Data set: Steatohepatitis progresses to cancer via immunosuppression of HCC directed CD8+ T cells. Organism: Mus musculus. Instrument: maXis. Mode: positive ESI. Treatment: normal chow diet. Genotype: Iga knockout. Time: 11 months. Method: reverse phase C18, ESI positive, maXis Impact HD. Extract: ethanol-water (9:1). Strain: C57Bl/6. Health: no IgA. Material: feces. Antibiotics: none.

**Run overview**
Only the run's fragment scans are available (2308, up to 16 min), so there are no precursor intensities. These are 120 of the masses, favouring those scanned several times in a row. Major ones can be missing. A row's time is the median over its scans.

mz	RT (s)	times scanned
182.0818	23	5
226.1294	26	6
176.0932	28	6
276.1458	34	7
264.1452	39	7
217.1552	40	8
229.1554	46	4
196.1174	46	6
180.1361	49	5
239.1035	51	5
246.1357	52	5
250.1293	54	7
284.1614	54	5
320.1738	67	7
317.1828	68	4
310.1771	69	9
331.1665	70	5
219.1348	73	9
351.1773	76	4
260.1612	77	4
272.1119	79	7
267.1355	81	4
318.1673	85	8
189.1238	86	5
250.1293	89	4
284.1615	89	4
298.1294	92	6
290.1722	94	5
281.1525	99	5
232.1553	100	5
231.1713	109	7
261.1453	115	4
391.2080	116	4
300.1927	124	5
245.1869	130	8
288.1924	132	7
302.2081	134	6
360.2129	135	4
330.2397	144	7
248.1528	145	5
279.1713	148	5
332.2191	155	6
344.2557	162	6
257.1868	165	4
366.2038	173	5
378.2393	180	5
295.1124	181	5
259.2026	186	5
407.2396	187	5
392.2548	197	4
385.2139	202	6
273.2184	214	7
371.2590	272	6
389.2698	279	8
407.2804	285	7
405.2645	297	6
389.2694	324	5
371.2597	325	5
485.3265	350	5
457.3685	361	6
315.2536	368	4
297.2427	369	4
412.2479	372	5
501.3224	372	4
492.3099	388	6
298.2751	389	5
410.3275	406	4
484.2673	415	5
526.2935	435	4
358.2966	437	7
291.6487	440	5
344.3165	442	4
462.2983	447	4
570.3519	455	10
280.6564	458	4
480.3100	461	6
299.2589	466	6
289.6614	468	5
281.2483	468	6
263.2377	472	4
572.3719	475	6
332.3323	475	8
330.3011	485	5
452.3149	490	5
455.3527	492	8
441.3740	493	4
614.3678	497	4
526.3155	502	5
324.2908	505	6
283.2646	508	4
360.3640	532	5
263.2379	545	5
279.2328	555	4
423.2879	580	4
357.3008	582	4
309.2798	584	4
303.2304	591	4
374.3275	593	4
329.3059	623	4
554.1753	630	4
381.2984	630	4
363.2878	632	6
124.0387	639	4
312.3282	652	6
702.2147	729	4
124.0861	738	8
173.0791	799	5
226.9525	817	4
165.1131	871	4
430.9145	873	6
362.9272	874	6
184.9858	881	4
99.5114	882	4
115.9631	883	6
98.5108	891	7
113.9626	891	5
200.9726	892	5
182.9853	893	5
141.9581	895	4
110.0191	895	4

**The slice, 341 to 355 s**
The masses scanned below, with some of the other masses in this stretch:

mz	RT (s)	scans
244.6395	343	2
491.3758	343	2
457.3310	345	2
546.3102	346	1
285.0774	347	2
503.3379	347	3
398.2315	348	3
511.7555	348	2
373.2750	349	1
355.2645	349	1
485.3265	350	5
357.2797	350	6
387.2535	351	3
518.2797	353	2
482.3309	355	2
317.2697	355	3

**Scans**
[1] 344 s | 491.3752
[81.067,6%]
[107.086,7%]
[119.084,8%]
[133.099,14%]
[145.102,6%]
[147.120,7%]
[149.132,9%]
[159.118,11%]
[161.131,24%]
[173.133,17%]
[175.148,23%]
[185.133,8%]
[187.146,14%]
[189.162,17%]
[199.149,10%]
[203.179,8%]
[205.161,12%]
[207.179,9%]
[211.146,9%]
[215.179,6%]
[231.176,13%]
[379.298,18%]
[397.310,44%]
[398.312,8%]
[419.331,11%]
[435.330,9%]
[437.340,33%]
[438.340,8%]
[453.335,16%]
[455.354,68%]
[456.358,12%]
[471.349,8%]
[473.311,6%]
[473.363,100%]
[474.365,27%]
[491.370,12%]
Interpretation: Ion formula C30H51O5+; adduct and structure open. Confidence 1.00.
Fragment ions:
107.086: C8H11+
149.132: C11H17+
173.133: C13H17+
175.148: C13H19+
185.133: C14H17+
199.149: C15H19+
203.179: C15H23+
215.179: C16H23+
379.298: C27H39O+
397.310: C27H41O2+
419.331: C30H43O+
437.340: C30H45O2+ loss of 3 H2O
455.354: C30H47O3+ loss of 2 H2O
473.363: C30H49O4+ loss of H2O
491.370: C30H51O5+ (precursor)

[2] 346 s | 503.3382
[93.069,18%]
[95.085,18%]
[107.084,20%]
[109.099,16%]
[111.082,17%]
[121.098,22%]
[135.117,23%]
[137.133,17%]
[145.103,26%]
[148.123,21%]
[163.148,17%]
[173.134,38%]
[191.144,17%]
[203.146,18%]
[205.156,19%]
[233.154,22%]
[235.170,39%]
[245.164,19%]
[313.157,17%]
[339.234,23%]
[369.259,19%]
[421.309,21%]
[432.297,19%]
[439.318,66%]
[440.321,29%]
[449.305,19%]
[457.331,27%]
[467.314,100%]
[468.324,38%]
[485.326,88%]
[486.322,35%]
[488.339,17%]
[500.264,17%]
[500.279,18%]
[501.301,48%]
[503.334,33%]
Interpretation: Ion formula C30H47O6+; adduct and structure open.

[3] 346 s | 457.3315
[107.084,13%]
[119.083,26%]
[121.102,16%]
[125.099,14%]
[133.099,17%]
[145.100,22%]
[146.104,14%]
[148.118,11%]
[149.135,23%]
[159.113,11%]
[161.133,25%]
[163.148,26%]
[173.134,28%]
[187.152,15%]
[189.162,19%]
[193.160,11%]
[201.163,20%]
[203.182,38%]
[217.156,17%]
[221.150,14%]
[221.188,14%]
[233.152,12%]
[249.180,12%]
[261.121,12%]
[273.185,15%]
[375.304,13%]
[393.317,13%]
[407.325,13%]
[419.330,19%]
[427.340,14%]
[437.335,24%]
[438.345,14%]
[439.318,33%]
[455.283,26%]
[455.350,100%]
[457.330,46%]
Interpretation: Ion formula C29H45O4+; adduct and structure open. Much of the strong signal is not assigned to this ion.

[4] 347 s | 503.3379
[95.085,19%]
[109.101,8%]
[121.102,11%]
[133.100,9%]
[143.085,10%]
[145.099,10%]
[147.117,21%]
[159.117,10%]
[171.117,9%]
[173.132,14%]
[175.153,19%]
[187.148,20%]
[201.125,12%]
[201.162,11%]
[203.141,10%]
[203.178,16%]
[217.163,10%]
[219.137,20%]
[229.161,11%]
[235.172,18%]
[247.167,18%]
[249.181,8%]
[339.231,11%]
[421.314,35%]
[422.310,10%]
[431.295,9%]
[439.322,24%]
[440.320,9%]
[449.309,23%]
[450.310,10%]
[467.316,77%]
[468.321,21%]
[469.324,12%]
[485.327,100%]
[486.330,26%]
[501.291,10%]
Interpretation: Ion C30H47O6+, likely [M+H]+ of C30H46O6; structure open. Confidence 0.86. Class: Prenol lipids.
Fragment ions:
95.085: C7H11+
109.101: C8H13+
133.100: C10H13+
143.085: C11H11+
147.117: C11H15+
159.117: C12H15+
171.117: C13H15+
173.132: C13H17+
187.148: C14H19+
201.162: C15H21+
203.178: C15H23+
219.137: C14H19O2+
339.231: C23H31O2+
431.295: C30H39O2+
439.322: C29H43O3+ loss of CH2O2 + H2O
467.316: C30H43O4+ loss of 2 H2O
485.327: C30H45O5+ loss of H2O

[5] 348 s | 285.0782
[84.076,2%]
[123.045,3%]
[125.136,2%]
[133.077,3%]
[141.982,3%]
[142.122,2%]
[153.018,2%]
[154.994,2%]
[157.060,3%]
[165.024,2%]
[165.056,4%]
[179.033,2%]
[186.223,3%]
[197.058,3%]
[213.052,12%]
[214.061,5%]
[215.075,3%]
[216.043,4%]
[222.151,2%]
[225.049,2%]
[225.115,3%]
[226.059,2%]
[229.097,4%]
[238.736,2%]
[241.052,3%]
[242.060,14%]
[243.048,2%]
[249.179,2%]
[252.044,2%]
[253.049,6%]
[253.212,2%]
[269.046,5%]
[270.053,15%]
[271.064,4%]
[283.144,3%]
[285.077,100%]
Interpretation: Best ion formula, uncertain: C16H13O5+. A better scan would help confirm this.

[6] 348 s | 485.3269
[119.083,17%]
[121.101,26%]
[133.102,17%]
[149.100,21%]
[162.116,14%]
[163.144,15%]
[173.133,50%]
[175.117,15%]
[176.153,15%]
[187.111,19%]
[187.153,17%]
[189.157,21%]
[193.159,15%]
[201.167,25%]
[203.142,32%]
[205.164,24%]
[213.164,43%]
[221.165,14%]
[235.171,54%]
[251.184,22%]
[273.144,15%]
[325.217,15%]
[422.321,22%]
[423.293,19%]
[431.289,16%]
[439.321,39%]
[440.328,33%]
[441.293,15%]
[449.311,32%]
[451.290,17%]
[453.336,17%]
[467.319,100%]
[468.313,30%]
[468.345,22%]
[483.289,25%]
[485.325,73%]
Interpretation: Ion formula C30H45O5+; adduct and structure open.

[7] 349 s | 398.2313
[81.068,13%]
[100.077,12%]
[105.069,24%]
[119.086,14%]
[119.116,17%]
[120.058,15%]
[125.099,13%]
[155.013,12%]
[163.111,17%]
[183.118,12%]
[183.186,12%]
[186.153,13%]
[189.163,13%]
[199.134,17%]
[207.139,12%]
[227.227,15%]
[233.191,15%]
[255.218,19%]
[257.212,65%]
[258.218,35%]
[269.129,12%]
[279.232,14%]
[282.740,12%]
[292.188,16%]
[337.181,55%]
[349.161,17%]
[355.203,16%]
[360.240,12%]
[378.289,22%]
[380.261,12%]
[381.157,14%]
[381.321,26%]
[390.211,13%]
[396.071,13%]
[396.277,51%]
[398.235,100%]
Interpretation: LPE 12:0, C17H36NO7P, [M+H]+; lysophosphatidylethanolamine by its class-specific fragments.
Fragment ions:
105.069: C8H9+
119.086: C9H11+
163.111: C11H15O+
183.118: C14H15+
189.163: C14H21+
233.191: C16H25O+
257.212: C15H29O3+
269.129: C14H22O3P+

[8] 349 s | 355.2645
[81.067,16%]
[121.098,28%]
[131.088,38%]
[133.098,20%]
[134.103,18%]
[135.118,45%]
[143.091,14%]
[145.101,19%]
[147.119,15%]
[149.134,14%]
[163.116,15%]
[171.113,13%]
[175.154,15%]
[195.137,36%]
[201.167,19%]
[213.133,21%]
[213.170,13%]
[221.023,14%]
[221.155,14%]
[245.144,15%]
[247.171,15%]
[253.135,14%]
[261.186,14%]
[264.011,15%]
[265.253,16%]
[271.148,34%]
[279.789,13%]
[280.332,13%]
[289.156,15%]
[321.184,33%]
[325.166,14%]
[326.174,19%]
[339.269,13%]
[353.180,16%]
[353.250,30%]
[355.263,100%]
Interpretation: Ion formula C24H35O2+; adduct and structure open. A better scan would help confirm this. Much of the strong signal is not assigned to this ion.

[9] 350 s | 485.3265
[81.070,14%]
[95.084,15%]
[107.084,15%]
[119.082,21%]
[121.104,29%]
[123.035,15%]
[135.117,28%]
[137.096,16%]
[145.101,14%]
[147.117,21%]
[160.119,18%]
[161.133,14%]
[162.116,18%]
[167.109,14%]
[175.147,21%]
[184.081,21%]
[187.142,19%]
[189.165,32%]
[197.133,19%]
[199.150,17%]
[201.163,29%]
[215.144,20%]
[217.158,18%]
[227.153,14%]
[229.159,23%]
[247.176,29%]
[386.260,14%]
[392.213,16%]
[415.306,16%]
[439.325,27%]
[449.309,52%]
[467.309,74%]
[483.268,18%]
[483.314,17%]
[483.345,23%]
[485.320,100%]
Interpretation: By mass alone: 147.117 C11H15+, 145.101 C11H13+, 135.117 C10H15+, 81.070 C6H9+.

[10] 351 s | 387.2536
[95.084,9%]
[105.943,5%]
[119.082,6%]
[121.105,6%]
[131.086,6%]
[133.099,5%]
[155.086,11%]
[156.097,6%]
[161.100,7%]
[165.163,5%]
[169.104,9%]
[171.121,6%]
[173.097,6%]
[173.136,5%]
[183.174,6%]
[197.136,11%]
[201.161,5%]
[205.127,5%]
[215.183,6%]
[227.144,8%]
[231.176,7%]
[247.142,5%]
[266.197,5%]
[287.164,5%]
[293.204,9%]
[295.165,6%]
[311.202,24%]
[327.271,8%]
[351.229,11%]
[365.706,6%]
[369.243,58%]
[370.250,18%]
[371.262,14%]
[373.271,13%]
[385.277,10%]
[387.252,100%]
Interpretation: Ion formula C24H35O4+; adduct and structure open.

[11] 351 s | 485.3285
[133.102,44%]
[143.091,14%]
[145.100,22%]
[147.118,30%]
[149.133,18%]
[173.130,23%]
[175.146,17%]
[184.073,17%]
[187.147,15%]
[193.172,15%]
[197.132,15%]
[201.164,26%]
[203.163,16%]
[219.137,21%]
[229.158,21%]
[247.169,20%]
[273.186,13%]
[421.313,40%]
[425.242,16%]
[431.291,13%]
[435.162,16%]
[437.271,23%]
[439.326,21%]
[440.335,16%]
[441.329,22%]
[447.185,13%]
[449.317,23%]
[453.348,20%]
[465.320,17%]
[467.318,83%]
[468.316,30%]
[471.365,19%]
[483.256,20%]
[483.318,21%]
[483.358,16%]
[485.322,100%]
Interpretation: Ion formula C30H45O5+; adduct and structure open.

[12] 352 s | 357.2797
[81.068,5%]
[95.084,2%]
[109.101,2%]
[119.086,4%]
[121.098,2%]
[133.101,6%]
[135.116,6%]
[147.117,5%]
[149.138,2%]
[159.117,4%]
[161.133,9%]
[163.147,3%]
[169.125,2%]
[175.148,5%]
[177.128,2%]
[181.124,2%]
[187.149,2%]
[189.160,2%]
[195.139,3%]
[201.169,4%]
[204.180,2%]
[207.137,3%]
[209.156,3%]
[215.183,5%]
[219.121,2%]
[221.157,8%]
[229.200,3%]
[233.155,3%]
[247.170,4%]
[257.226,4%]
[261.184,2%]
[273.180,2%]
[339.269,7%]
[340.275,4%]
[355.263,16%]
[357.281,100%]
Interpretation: Ion formula C24H37O2+; adduct and structure open.

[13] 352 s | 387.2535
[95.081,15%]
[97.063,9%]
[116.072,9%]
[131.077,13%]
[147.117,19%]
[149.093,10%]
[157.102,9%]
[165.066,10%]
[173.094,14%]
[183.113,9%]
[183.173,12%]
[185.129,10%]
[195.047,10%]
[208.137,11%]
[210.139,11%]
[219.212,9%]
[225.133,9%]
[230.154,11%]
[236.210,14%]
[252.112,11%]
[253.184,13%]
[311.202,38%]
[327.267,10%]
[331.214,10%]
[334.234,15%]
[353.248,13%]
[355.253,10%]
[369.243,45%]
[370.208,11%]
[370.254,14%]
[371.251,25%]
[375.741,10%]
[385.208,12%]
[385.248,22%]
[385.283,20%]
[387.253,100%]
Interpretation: Ion C24H35O4+, likely [M+H]+ of C24H34O4; structure open.

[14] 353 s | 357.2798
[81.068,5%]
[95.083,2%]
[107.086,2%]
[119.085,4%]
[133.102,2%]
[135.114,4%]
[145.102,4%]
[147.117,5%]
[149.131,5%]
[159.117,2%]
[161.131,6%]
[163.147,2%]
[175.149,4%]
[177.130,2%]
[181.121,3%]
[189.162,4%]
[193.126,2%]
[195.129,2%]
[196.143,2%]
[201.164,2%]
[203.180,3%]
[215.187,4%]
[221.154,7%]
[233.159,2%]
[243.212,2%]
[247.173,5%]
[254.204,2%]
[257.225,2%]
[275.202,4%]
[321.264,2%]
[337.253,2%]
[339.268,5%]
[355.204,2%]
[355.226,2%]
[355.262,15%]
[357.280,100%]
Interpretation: Ion formula C24H37O2+; adduct and structure open.

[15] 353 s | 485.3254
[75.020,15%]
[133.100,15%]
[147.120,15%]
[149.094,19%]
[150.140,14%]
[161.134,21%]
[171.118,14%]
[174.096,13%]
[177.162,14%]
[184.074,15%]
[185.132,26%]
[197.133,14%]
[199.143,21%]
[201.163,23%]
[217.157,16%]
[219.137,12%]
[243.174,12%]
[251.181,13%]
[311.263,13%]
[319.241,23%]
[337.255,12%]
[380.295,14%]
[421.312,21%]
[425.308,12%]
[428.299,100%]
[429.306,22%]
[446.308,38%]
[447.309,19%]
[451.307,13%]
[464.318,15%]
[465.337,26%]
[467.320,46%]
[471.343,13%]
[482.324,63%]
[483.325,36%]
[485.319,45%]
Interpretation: Best ion formula, uncertain: C30H45O5+. A better scan would help confirm this. Much of the strong signal is not assigned to this ion.

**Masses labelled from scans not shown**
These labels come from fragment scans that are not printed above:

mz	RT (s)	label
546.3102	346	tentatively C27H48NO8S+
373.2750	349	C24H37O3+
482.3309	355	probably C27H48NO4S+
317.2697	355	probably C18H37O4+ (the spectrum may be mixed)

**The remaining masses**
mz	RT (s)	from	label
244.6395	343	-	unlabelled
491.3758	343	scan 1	C30H51O5+
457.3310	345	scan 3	probably C29H45O4+ (the spectrum may be mixed)
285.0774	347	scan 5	tentatively C16H13O5+
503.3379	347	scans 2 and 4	probably C30H46O6 [M+H]+
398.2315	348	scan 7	LPE 12:0, C17H36NO7P [M+H]+
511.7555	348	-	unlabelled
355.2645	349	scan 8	probably C24H35O2+ (the spectrum may be mixed)
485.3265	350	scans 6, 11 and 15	probably C30H45O5+
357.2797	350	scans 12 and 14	probably C24H37O2+
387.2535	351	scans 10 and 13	probably C24H34O4 [M+H]+
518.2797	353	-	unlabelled